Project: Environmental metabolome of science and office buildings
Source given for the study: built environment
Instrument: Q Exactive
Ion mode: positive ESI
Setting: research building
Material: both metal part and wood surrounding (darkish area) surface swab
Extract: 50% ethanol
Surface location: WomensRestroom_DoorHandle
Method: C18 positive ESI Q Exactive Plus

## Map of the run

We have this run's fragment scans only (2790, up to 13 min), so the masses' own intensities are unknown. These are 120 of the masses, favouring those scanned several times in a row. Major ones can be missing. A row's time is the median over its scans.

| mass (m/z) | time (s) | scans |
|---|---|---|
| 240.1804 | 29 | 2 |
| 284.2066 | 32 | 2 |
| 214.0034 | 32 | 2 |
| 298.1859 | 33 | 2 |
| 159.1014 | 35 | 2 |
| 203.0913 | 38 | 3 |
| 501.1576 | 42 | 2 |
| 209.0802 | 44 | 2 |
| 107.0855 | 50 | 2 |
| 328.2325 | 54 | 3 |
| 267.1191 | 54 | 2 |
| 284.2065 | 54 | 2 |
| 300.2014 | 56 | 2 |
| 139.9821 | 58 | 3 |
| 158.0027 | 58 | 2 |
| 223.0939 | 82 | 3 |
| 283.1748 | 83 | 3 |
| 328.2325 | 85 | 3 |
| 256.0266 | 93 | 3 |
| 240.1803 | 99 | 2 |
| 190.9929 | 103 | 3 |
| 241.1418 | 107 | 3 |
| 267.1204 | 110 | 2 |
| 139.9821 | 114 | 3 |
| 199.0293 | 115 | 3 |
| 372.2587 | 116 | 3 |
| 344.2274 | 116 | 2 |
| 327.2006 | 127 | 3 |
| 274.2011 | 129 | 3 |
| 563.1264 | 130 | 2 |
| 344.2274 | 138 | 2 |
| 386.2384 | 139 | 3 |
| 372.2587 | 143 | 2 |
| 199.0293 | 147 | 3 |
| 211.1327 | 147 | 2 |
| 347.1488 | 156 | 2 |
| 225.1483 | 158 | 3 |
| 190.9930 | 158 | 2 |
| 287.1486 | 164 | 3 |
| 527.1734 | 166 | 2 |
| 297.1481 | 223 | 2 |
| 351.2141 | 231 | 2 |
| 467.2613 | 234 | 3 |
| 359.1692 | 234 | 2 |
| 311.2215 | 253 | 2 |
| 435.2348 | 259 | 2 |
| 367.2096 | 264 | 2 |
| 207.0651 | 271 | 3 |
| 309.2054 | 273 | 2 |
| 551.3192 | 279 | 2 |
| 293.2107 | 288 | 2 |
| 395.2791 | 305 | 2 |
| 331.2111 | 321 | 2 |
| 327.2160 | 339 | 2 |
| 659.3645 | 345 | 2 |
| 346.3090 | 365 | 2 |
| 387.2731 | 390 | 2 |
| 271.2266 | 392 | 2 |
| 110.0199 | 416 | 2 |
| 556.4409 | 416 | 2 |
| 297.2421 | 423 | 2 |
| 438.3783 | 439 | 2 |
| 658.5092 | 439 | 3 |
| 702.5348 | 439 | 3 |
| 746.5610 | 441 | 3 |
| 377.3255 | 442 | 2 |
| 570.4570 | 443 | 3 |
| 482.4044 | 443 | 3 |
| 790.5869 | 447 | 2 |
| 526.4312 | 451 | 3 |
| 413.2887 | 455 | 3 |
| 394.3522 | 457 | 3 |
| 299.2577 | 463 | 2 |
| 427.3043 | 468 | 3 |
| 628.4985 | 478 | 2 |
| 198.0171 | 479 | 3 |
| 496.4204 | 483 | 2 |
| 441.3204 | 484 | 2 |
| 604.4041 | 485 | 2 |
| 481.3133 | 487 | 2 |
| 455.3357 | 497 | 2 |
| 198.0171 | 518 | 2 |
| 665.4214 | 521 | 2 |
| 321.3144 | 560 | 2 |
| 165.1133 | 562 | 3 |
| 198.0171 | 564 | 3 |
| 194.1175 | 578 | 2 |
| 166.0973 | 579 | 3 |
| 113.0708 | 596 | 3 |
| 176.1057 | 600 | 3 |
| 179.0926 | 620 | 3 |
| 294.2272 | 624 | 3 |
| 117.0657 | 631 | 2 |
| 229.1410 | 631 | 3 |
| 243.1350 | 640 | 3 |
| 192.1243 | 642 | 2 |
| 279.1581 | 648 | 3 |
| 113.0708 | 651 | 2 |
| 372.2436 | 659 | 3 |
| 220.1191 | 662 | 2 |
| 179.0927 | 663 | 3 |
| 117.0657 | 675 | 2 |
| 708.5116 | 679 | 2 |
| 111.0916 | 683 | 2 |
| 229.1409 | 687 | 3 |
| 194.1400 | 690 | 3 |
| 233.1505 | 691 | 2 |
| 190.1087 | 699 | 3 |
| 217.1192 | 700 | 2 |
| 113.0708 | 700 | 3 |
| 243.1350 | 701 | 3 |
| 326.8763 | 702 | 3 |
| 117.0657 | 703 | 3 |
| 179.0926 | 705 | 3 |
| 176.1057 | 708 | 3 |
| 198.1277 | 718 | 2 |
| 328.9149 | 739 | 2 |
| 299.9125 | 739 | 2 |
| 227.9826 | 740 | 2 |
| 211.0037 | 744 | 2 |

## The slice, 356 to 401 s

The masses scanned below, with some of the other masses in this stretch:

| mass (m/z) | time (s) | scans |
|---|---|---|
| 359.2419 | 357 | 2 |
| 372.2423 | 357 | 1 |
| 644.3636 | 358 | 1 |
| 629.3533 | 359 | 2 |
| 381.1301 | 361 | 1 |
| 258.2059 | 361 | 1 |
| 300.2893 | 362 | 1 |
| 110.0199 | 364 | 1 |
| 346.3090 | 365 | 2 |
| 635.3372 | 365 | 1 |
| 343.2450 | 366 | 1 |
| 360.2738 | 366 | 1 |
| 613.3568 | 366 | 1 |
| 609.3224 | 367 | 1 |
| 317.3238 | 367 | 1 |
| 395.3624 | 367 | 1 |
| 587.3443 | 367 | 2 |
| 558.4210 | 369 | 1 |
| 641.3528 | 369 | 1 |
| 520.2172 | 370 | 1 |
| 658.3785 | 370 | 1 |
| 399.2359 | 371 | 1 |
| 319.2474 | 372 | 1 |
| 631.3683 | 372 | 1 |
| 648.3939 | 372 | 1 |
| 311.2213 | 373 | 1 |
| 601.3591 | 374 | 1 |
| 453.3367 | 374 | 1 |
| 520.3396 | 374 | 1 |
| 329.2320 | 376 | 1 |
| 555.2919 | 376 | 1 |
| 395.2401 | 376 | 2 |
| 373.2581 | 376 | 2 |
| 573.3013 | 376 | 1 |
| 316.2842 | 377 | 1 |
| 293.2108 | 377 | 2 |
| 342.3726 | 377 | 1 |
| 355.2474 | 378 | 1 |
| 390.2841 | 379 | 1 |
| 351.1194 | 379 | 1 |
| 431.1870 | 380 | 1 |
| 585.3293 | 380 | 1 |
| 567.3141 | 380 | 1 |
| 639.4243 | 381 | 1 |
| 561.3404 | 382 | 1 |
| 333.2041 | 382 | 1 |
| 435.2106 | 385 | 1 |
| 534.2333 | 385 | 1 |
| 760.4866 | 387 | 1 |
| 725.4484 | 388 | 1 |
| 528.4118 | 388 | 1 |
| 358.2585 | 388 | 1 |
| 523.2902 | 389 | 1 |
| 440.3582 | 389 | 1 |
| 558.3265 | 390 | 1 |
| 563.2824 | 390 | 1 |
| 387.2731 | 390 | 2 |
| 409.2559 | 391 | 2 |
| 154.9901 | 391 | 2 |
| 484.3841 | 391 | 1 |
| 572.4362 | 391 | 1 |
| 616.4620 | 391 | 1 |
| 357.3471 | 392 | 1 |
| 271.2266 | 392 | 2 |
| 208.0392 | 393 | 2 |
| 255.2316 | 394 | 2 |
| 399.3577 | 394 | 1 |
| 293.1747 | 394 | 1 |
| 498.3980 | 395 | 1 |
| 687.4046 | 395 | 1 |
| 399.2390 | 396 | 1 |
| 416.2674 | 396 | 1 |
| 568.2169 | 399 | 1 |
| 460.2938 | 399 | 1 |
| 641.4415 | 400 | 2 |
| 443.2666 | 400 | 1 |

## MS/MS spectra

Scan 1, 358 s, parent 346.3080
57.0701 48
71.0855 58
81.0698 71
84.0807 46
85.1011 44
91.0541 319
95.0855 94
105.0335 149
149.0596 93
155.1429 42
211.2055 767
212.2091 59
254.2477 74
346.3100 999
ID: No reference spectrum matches. No confident formula. Fragments with one fitting formula: 155.1429 C10H19O+, 95.0855 C7H11+, 91.0541 C7H7+, 85.1011 C6H13+, 84.0807 C5H10N+, 81.0698 C6H9+, 71.0855 C5H11+, 57.0701 C4H9+. Possible markers: 91.0541 (benzyl or tropylium).

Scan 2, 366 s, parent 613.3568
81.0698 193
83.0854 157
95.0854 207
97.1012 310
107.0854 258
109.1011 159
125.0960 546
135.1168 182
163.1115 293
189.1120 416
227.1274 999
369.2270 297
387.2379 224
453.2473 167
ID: Likely formula C32H52O11 ([M+H]+, ion C32H53O11+). Confidence 0.92.
Peak assignments: m/z 453.2473 C24H37O8+; m/z 387.2379 C20H35O7+; m/z 369.2270 C20H33O6+; m/z 227.1274 C12H19O4+; m/z 189.1120 C9H17O4+; m/z 163.1115 C11H15O+; m/z 135.1168 C10H15+; m/z 125.0960 C8H13O+; m/z 109.1011 C8H13+; m/z 107.0854 C8H11+; m/z 97.1012 C7H13+; m/z 95.0854 C7H11+; m/z 83.0854 C6H11+; m/z 81.0698 C6H9+

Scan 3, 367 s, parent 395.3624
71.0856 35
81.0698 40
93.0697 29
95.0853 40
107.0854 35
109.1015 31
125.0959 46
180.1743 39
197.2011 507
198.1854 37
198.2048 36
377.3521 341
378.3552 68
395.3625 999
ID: Best ion formula, uncertain: C24H47N2O2+. Confidence 0.83.
Peak assignments: m/z 395.3625 precursor; m/z 377.3521 C24H45N2O+ (loss of H2O); m/z 198.1854 C12H24NO+; m/z 197.2011 C12H25N2+; m/z 180.1743 C12H22N+; m/z 125.0959 C8H13O+; m/z 109.1015 C8H13+; m/z 107.0854 C8H11+; m/z 95.0853 C7H11+; m/z 93.0697 C7H9+; m/z 81.0698 C6H9+; m/z 71.0856 C5H11+

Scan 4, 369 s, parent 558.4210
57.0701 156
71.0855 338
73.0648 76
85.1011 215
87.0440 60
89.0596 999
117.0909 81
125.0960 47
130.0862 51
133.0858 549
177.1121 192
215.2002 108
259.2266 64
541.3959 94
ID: The ion is C27H60NO10+. Confidence 1.00. Class: Organooxygen compounds.
Peak assignments: m/z 259.2266 C15H31O3+; m/z 215.2002 C13H27O2+; m/z 177.1121 C8H17O4+; m/z 133.0858 C6H13O3+; m/z 125.0960 C8H13O+; m/z 117.0909 C6H13O2+; m/z 89.0596 C4H9O2+; m/z 87.0440 C4H7O2+; m/z 85.1011 C6H13+; m/z 73.0648 C4H9O+; m/z 71.0855 C5H11+; m/z 57.0701 C4H9+

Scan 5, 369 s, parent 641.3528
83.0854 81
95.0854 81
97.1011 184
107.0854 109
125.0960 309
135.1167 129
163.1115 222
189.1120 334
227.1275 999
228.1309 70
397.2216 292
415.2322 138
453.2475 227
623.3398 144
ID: The ion is C33H53O12+. Confidence 0.94.
Peak assignments: m/z 453.2475 C24H37O8+; m/z 415.2322 C21H35O8+; m/z 397.2216 C21H33O7+; m/z 227.1275 C12H19O4+; m/z 189.1120 C9H17O4+; m/z 163.1115 C11H15O+; m/z 135.1167 C10H15+; m/z 125.0960 C8H13O+; m/z 107.0854 C8H11+; m/z 97.1011 C7H13+; m/z 95.0854 C7H11+; m/z 83.0854 C6H11+

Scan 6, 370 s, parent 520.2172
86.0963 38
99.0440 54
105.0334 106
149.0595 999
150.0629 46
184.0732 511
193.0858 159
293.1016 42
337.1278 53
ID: Formula only (level 4): C26H30O10, [M+NH4]+.
Peak assignments: m/z 337.1278 C17H21O7+; m/z 293.1016 C15H17O6+; m/z 193.0858 C11H13O3+; m/z 149.0595 C9H9O2+; m/z 105.0334 C7H5O+; m/z 99.0440 C5H7O2+

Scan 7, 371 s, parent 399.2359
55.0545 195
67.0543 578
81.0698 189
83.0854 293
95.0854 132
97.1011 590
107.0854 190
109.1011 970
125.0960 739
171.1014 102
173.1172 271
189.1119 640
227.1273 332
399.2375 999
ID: The ion is C21H35O7+. Possibly formed in the source. Confidence 0.94.
Peak assignments: m/z 399.2375 precursor; m/z 227.1273 C12H19O4+; m/z 189.1119 C9H17O4+; m/z 173.1172 C9H17O3+; m/z 171.1014 C9H15O3+; m/z 125.0960 C8H13O+; m/z 109.1011 C8H13+; m/z 107.0854 C8H11+; m/z 97.1011 C7H13+; m/z 95.0854 C7H11+; m/z 83.0854 C6H11+; m/z 81.0698 C6H9+; m/z 67.0543 C5H7+; m/z 55.0545 C4H7+

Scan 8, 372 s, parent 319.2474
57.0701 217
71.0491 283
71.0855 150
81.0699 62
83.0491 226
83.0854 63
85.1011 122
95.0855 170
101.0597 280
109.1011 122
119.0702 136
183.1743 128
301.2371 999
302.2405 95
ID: Likely formula C17H34O5 ([M+H]+, ion C17H35O5+). Confidence 1.00. Class: Fatty Acyls.
Peak assignments: m/z 301.2371 C17H33O4+ (loss of H2O); m/z 183.1743 C12H23O+; m/z 119.0702 C5H11O3+; m/z 109.1011 C8H13+; m/z 101.0597 C5H9O2+; m/z 95.0855 C7H11+; m/z 85.1011 C6H13+; m/z 83.0854 C6H11+; m/z 83.0491 C5H7O+; m/z 81.0699 C6H9+; m/z 71.0855 C5H11+; m/z 71.0491 C4H7O+; m/z 57.0701 C4H9+
Candidates for C17H34O5 [M+H]+, with the chance of each: [3-hydroxy-2,2-bis(hydroxymethyl)propyl] dodecanoate, CCCCCCCCCCCC(=O)OCC(CO)(CO)CO 33%; other 67%

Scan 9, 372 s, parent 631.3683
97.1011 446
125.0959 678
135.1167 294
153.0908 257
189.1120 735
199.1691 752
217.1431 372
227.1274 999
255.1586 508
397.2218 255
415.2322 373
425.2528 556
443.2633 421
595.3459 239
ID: The ion is C32H55O12+. Confidence 0.99. Class: Glycerolipids.
Peak assignments: m/z 595.3459 C32H51O10+ (loss of 2 H2O); m/z 443.2633 C23H39O8+; m/z 425.2528 C23H37O7+; m/z 415.2322 C21H35O8+; m/z 397.2218 C21H33O7+; m/z 255.1586 C14H23O4+; m/z 227.1274 C12H19O4+; m/z 217.1431 C11H21O4+; m/z 199.1691 C12H23O2+; m/z 189.1120 C9H17O4+; m/z 153.0908 C9H13O2+; m/z 135.1167 C10H15+; m/z 125.0959 C8H13O+; m/z 97.1011 C7H13+

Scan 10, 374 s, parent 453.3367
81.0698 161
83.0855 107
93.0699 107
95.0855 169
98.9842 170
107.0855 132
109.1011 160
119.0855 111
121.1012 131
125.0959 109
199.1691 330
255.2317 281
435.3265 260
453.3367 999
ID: The ion is C30H45O3+. Confidence 0.93.
Peak assignments: m/z 453.3367 precursor; m/z 435.3265 C30H43O2+ (loss of H2O); m/z 255.2317 C16H31O2+; m/z 199.1691 C12H23O2+; m/z 125.0959 C8H13O+; m/z 121.1012 C9H13+; m/z 119.0855 C9H11+; m/z 109.1011 C8H13+; m/z 107.0855 C8H11+; m/z 95.0855 C7H11+; m/z 93.0699 C7H9+; m/z 83.0855 C6H11+; m/z 81.0698 C6H9+

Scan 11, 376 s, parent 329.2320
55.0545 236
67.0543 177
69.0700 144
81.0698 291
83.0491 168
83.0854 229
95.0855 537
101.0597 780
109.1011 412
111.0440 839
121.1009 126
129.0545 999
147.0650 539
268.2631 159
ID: The ion is C18H33O5+. Confidence 0.98.
Peak assignments: m/z 147.0650 C6H11O4+; m/z 129.0545 C6H9O3+; m/z 121.1009 C9H13+; m/z 111.0440 C6H7O2+; m/z 109.1011 C8H13+; m/z 101.0597 C5H9O2+; m/z 95.0855 C7H11+; m/z 83.0854 C6H11+; m/z 83.0491 C5H7O+; m/z 81.0698 C6H9+; m/z 69.0700 C5H9+; m/z 67.0543 C5H7+; m/z 55.0545 C4H7+

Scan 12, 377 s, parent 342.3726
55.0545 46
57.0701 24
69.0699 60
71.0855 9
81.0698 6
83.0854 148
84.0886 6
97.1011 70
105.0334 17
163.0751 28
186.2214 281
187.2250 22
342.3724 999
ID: The ion is C22H48NO+. Confidence 0.99.
Peak assignments: m/z 342.3724 precursor; m/z 186.2214 C12H28N+; m/z 97.1011 C7H13+; m/z 83.0854 C6H11+; m/z 69.0699 C5H9+; m/z 57.0701 C4H9+; m/z 55.0545 C4H7+

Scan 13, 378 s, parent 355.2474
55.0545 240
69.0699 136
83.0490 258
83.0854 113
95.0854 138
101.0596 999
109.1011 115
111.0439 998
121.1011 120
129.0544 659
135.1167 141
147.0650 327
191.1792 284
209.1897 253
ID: Level 3: related to the [M+H-H2O]+ ion of 6,15-diketo-13,14-dihydroprostaglandinf1alpha, CCCCCC(=O)CCC1C(O)CC(O)C1CC(=O)CCCCC(=O)O, with +H2 (+2.0157 Da). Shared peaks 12, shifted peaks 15. That gives C20H35O5+. The link is tentative.
Peak assignments: m/z 209.1897 C14H25O+; m/z 191.1792 C14H23+; m/z 147.0650 C6H11O4+; m/z 135.1167 C10H15+; m/z 129.0544 C6H9O3+; m/z 121.1011 C9H13+; m/z 111.0439 C6H7O2+; m/z 109.1011 C8H13+; m/z 101.0596 C5H9O2+; m/z 95.0854 C7H11+; m/z 83.0854 C6H11+; m/z 83.0490 C5H7O+; m/z 69.0699 C5H9+; m/z 55.0545 C4H7+

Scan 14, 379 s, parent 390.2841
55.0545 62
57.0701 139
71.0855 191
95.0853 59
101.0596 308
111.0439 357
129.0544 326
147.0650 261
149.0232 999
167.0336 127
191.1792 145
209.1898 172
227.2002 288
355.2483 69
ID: Likely formula C20H36O6 ([M+NH4]+, ion C20H40NO6+). Confidence 1.00. Class: Fatty Acyls.
Peak assignments: m/z 355.2483 C20H35O5+ (loss of H2O + NH3); m/z 227.2002 C14H27O2+; m/z 209.1898 C14H25O+; m/z 191.1792 C14H23+; m/z 167.0336 C8H7O4+; m/z 149.0232 C8H5O3+; m/z 147.0650 C6H11O4+; m/z 129.0544 C6H9O3+; m/z 111.0439 C6H7O2+; m/z 101.0596 C5H9O2+; m/z 95.0853 C7H11+; m/z 71.0855 C5H11+; m/z 57.0701 C4H9+; m/z 55.0545 C4H7+

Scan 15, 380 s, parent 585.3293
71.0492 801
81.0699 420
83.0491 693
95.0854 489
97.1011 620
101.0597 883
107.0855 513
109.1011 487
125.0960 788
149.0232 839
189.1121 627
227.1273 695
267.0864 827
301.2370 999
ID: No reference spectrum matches. Tentative formulas, best first: C27H53O11S+ 0.71; C29H50N2O8P+ 0.08. The first would be C27H52O11S as [M+H]+. If C27H53O11S+: fragment formulas: 301.2370 C17H33O4+, 267.0864 C13H15O6+, 227.1273 C12H19O4+, 189.1121 C9H17O4+, 149.0232 C8H5O3+, 125.0960 C8H13O+, 109.1011 C8H13+, 107.0855 C8H11+, 101.0597 C5H9O2+, 97.1011 C7H13+, 95.0854 C7H11+, 83.0491 C5H7O+, 81.0699 C6H9+, 71.0492 C4H7O+.

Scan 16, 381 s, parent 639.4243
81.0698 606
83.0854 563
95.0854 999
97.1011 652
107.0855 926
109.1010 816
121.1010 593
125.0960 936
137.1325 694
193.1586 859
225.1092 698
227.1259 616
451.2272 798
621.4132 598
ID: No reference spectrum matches. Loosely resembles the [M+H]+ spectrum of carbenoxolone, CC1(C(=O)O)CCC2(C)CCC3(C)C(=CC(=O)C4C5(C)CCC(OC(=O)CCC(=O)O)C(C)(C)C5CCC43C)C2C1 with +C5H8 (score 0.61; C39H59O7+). No confident formula. Losses from the precursor: H2O to 621.4132. Fragments with one fitting formula: 137.1325 C10H17+, 125.0960 C8H13O+, 121.1010 C9H13+, 109.1010 C8H13+, 107.0855 C8H11+, 97.1011 C7H13+, 95.0854 C7H11+, 83.0854 C6H11+, 81.0698 C6H9+.

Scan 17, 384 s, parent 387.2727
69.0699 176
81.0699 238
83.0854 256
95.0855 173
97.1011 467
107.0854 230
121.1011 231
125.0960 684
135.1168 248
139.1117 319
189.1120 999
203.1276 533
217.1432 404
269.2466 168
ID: Level 3: related to the [M+H-H2O]+ ion of 16-hydroxypalmitic acid, O=C(O)CCCCCCCCCCCCCCCO, with +C5H8O4 (+132.0423 Da). (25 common, 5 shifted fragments) That gives C21H39O6+. Treat the relationship as a lead only.
Peak assignments: m/z 217.1432 C11H21O4+; m/z 203.1276 C10H19O4+; m/z 189.1120 C9H17O4+; m/z 139.1117 C9H15O+; m/z 135.1168 C10H15+; m/z 125.0960 C8H13O+; m/z 121.1011 C9H13+; m/z 107.0854 C8H11+; m/z 97.1011 C7H13+; m/z 95.0855 C7H11+; m/z 83.0854 C6H11+; m/z 81.0699 C6H9+; m/z 69.0699 C5H9+

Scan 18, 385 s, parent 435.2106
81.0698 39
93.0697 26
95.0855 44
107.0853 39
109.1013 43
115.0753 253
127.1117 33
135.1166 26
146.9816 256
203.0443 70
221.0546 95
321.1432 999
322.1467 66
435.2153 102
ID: Likely formula C18H37O8P ([M+Na]+, ion C18H37NaO8P+). Confidence 0.94. Class: Organic phosphoric acids and derivatives.
Peak assignments: m/z 435.2153 precursor; m/z 321.1432 C12H27NaO6P+; m/z 221.0546 C6H15NaO5P+; m/z 203.0443 C6H13NaO4P+; m/z 146.9816 C2H5NaO4P+; m/z 115.0753 C6H11O2+; m/z 109.1013 C8H13+; m/z 95.0855 C7H11+
Candidates for C18H37O8P [M+Na]+, with the chance of each: bis(2-butoxyethyl) 2-(4-oxobutoxy)ethyl phosphate, CCCCOCCOP(=O)(OCCOCCCC)OCCOCCCC=O 11%; CCCCOCCOP(=O)(OCCOCCCC)OCCOC(=O)CCC (in silico) 8%; CCCCOCCOP(=O)(OCCOCCCC)OCCOC(=O)C(C)C (in silico) 3%; other 78%

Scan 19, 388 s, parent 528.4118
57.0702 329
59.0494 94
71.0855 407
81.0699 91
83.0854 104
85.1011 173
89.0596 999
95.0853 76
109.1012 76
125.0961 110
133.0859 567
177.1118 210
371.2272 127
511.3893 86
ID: Likely formula C26H54O9 ([M+NH4]+, ion C26H58NO9+). Confidence 0.94. Class: Organooxygen compounds.
Peak assignments: m/z 371.2272 C16H35O9+; m/z 177.1118 C8H17O4+; m/z 133.0859 C6H13O3+; m/z 125.0961 C8H13O+; m/z 109.1012 C8H13+; m/z 95.0853 C7H11+; m/z 89.0596 C4H9O2+; m/z 85.1011 C6H13+; m/z 83.0854 C6H11+; m/z 81.0699 C6H9+; m/z 71.0855 C5H11+; m/z 59.0494 C3H7O+; m/z 57.0702 C4H9+
Candidates for C26H54O9 [M+NH4]+, with the chance of each: CCCCCCCCOCC(C)OCC(C)OCCOCCOCCOCCOCCOCCO (in silico) 11%; CCCCCCCCCCOCCOCCOCCOCCOCCOCCOCCOCCO 3%; CCCCC(CC)COCC(C)OCC(C)OCCOCCOCCOCCOCCOCCO (in silico) 3%; other 83%

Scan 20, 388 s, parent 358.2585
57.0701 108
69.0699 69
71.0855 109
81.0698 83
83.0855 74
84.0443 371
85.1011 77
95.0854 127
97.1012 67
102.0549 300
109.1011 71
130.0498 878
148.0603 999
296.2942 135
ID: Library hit: CCCCCCCCCCCCCC(=O)NC(CCC(=O)O)C(=O)O; C19H35NO5; [M+H]+. Chain, branch and double-bond positions are not determined.
Peak assignments: m/z 148.0603 C5H10NO4+; m/z 130.0498 C5H8NO3+; m/z 109.1011 C8H13+; m/z 102.0549 C4H8NO2+; m/z 97.1012 C7H13+; m/z 95.0854 C7H11+; m/z 85.1011 C6H13+; m/z 84.0443 C4H6NO+; m/z 83.0855 C6H11+; m/z 81.0698 C6H9+

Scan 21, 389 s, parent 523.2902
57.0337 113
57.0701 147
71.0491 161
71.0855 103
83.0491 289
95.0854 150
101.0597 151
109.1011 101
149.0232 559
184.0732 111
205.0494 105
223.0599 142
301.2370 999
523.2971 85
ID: Best ion formula, uncertain: C28H43O9+. Confidence 0.77.
Peak assignments: m/z 301.2370 C17H33O4+; m/z 223.0599 C11H11O5+; m/z 205.0494 C11H9O4+; m/z 149.0232 C8H5O3+; m/z 109.1011 C8H13+; m/z 101.0597 C5H9O2+; m/z 95.0854 C7H11+; m/z 83.0491 C5H7O+; m/z 71.0855 C5H11+; m/z 71.0491 C4H7O+; m/z 57.0701 C4H9+; m/z 57.0337 C3H5O+

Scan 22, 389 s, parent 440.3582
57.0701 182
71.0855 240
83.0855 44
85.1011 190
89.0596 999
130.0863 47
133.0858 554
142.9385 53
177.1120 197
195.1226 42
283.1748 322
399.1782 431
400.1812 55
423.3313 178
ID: Likely formula C22H46O7 ([M+NH4]+, ion C22H50NO7+). Confidence 0.95. Class: Organooxygen compounds.
Peak assignments: m/z 423.3313 C22H47O7+ (loss of NH3); m/z 283.1748 C12H27O7+; m/z 195.1226 C8H19O5+; m/z 177.1120 C8H17O4+; m/z 133.0858 C6H13O3+; m/z 89.0596 C4H9O2+; m/z 85.1011 C6H13+; m/z 83.0855 C6H11+; m/z 71.0855 C5H11+; m/z 57.0701 C4H9+
Candidates for C22H46O7 [M+NH4]+, with the chance of each: CCCCCCCCCCOCCOCCOCCOCCOCCOCCO 45%; CC(C)CCCCCCCOCCOCCOCCOCCOCCOCCO 6%; other 49%

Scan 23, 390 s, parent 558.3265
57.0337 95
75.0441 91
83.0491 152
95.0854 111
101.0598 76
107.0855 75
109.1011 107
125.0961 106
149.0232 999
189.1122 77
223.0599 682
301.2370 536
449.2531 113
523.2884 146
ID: Best ion formula, uncertain: C28H48NO10+. Confidence 0.83.
Peak assignments: m/z 523.2884 C28H43O9+ (loss of H2O + NH3); m/z 449.2531 C25H37O7+; m/z 301.2370 C17H33O4+; m/z 223.0599 C11H11O5+; m/z 189.1122 C9H17O4+; m/z 149.0232 C8H5O3+; m/z 125.0961 C8H13O+; m/z 109.1011 C8H13+; m/z 107.0855 C8H11+; m/z 101.0598 C5H9O2+; m/z 95.0854 C7H11+; m/z 83.0491 C5H7O+; m/z 75.0441 C3H7O2+; m/z 57.0337 C3H5O+

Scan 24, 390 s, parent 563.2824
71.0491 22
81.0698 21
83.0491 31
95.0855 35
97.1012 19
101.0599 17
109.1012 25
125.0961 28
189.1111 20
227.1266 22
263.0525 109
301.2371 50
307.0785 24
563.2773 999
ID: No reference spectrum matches. No confident formula. Fragments with one fitting formula: 125.0961 C8H13O+, 109.1012 C8H13+, 101.0599 C5H9O2+, 97.1012 C7H13+, 95.0855 C7H11+, 83.0491 C5H7O+, 81.0698 C6H9+, 71.0491 C4H7O+.

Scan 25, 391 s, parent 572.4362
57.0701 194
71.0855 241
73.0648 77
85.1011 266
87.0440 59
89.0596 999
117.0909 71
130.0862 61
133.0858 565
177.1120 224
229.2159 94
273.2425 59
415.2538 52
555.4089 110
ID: The ion is C28H62NO10+. Confidence 1.00. Class: Organooxygen compounds.
Peak assignments: m/z 555.4089 C28H59O10+ (loss of NH3); m/z 415.2538 C18H39O10+; m/z 273.2425 C16H33O3+; m/z 229.2159 C14H29O2+; m/z 177.1120 C8H17O4+; m/z 133.0858 C6H13O3+; m/z 117.0909 C6H13O2+; m/z 89.0596 C4H9O2+; m/z 87.0440 C4H7O2+; m/z 85.1011 C6H13+; m/z 73.0648 C4H9O+; m/z 71.0855 C5H11+; m/z 57.0701 C4H9+

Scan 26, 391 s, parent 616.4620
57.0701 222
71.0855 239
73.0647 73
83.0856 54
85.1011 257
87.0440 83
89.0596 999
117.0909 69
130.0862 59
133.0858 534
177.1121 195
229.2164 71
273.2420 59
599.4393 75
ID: The ion is C30H66NO11+. Confidence 0.99. Class: Organooxygen compounds.
Peak assignments: m/z 273.2420 C16H33O3+; m/z 229.2164 C14H29O2+; m/z 177.1121 C8H17O4+; m/z 133.0858 C6H13O3+; m/z 117.0909 C6H13O2+; m/z 89.0596 C4H9O2+; m/z 87.0440 C4H7O2+; m/z 85.1011 C6H13+; m/z 83.0856 C6H11+; m/z 73.0647 C4H9O+; m/z 71.0855 C5H11+; m/z 57.0701 C4H9+

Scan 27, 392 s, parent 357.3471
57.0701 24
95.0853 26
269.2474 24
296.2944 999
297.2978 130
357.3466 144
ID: Likely formula C21H44N2O2 ([M+H]+, ion C21H45N2O2+). Confidence 0.90.
Peak assignments: m/z 357.3466 precursor; m/z 296.2944 C19H38NO+ (loss of C2H7NO)
Candidates for C21H44N2O2 [M+H]+, with the chance of each: 3-(hexadecanoylamino)-N,N-dimethylpropan-1-amine oxide, CCCCCCCCCCCCCCCC(=O)NCCC[N+](C)(C)[O-] 43%; N-[3-(2-hydroxyethylamino)propyl]hexadecanamide, CCCCCCCCCCCCCCCC(=O)NCCCNCCO 3%; other 54%

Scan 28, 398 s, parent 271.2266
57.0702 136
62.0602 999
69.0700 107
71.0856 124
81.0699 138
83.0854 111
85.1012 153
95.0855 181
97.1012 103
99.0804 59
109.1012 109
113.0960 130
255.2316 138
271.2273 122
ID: Likely formula C16H30O3 ([M+H]+, ion C16H31O3+). Confidence 0.90. Class: Fatty Acyls.
Peak assignments: m/z 271.2273 precursor; m/z 113.0960 C7H13O+; m/z 109.1012 C8H13+; m/z 99.0804 C6H11O+; m/z 97.1012 C7H13+; m/z 95.0855 C7H11+; m/z 85.1012 C6H13+; m/z 83.0854 C6H11+; m/z 81.0699 C6H9+; m/z 71.0856 C5H11+; m/z 69.0700 C5H9+; m/z 57.0702 C4H9+

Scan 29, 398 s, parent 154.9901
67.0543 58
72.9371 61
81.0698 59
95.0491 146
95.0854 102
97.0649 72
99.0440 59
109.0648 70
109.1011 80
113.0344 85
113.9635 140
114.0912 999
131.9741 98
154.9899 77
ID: Reads as inorganic or metal-containing ion. A better scan would help confirm this. Confidence 0.78.

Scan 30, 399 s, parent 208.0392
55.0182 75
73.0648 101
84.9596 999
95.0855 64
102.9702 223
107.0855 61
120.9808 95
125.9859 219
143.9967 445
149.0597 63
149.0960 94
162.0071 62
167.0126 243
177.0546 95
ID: Reads as calcium adduct ion (CaC7H10N3O2+). Confidence 0.63.

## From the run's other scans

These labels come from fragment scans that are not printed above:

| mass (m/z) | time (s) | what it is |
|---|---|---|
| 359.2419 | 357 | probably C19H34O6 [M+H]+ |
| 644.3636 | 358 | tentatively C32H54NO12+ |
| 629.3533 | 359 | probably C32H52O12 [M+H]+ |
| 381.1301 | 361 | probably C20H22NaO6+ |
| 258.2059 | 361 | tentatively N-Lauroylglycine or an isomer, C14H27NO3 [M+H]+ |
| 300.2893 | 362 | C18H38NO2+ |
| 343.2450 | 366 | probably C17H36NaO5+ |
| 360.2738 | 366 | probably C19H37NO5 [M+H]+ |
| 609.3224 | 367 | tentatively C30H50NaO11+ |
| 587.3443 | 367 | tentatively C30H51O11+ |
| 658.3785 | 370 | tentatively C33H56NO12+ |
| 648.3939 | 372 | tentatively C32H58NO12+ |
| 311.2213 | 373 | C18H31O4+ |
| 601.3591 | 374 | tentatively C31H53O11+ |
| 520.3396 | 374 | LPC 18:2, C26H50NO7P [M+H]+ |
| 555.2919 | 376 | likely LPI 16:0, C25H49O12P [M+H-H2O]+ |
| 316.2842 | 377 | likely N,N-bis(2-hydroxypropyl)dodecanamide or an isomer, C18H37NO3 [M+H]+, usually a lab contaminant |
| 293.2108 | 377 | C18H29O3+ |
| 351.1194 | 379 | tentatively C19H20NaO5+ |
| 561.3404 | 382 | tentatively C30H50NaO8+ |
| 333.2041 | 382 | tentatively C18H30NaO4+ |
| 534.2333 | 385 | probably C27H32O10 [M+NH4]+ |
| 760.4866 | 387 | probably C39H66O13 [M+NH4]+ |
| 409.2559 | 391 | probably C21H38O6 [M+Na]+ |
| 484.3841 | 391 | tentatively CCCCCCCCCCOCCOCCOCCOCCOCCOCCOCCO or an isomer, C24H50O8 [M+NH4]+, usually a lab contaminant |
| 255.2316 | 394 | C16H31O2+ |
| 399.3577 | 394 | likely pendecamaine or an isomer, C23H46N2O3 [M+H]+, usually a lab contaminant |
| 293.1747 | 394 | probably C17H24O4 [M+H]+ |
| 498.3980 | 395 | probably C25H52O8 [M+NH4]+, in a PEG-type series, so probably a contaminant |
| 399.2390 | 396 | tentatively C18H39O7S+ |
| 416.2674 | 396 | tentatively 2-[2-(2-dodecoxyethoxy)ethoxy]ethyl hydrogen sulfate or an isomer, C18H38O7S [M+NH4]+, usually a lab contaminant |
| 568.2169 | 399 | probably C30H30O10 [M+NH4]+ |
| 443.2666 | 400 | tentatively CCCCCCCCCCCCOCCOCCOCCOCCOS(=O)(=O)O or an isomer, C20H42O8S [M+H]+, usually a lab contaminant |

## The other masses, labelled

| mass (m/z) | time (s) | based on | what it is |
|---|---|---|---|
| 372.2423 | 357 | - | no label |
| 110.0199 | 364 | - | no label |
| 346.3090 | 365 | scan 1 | no label |
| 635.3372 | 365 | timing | probably [M+Na]+ of the molecule that gives 613.3568 (C32H52O11) |
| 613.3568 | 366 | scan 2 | probably C32H52O11 [M+H]+ |
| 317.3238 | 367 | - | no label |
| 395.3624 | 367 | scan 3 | tentatively C24H47N2O2+ |
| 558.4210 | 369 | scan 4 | C27H60NO10+ |
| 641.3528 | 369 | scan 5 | C33H53O12+ |
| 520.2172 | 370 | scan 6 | probably C26H30O10 [M+NH4]+ |
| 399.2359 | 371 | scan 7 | probably C21H35O7+ |
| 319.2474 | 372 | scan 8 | probably C17H34O5 [M+H]+ |
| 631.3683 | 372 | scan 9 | C32H55O12+ |
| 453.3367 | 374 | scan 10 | C30H45O3+ |
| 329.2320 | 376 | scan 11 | C18H33O5+ |
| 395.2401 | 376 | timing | probably [M+Na]+ of the molecule that gives 390.2841 (C20H36O6) |
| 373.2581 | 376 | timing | probably [M+H]+ of the molecule that gives 390.2841 (C20H36O6) |
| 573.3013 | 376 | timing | probably [M+H]+ of the molecule that gives 555.2919 (likely LPI 16:0) |
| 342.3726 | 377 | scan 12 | C22H48NO+ |
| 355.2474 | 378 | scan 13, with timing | probably [M+H-H2O]+ of the molecule that gives 390.2841 (C20H36O6) |
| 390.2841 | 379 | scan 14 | probably C20H36O6 [M+NH4]+ |
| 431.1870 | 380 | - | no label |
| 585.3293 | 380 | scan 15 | no label |
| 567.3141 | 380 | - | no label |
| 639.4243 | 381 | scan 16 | no label |
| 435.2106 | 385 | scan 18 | probably C18H37O8P [M+Na]+ |
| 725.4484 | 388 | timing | probably [M+H-H2O]+ of the molecule that gives 760.4866 (C39H66O13) |
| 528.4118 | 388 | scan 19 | probably C26H54O9 [M+NH4]+ |
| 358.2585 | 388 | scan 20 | putatively CCCCCCCCCCCCCC(=O)NC(CCC(=O)O)C(=O)O or an isomer, C19H35NO5 [M+H]+ |
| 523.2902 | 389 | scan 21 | tentatively C28H43O9+ |
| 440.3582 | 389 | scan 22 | probably C22H46O7 [M+NH4]+ |
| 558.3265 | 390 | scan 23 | tentatively C28H48NO10+ |
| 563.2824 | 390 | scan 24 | no label |
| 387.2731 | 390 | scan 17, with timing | probably [M+H]+ of the molecule that gives 409.2559 (C21H38O6) |
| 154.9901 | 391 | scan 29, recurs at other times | probably an inorganic or metal-containing ion (perhaps background, or a peak's tail) |
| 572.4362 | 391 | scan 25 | C28H62NO10+ |
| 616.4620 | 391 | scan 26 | C30H66NO11+ |
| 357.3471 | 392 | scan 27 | probably C21H44N2O2 [M+H]+ |
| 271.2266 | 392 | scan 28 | probably C16H30O3 [M+H]+ |
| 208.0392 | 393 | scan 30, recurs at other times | probably a calcium adduct ion (perhaps background, or a peak's tail) |
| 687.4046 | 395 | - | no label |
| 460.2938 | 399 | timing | probably [M+NH4]+ of the molecule that gives 443.2666 (tentatively CCCCCCCCCCCCOCCOCCOCCOCCOS(=O)(=O)O or an isomer), usually a lab contaminant |
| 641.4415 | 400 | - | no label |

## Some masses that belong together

- At 366 s, 2 masses probably come from one molecule, C32H52O11: 613.3568 [M+H]+ and 635.3372 [M+Na]+.
- At 376 s, 2 masses probably come from one molecule, likely LPI 16:0 (C25H49O12P): 555.2919 [M+H-H2O]+ and 573.3013 [M+H]+.
- At 379 s, 4 masses probably come from one molecule, C20H36O6: 390.2841 [M+NH4]+, 373.2581 [M+H]+, 395.2401 [M+Na]+ and 355.2474 [M+H-H2O]+.
- At 387 s, 2 masses probably come from one molecule, C39H66O13: 760.4866 [M+NH4]+ and 725.4484 [M+H-H2O]+.
- At 391 s, 2 masses probably come from one molecule, C21H38O6: 409.2559 [M+Na]+ and 387.2731 [M+H]+.
- At 400 s, 2 masses probably come from one molecule, tentatively CCCCCCCCCCCCOCCOCCOCCOCCOS(=O)(=O)O or an isomer (C20H42O8S), usually a lab contaminant: 443.2666 [M+H]+ and 460.2938 [M+NH4]+.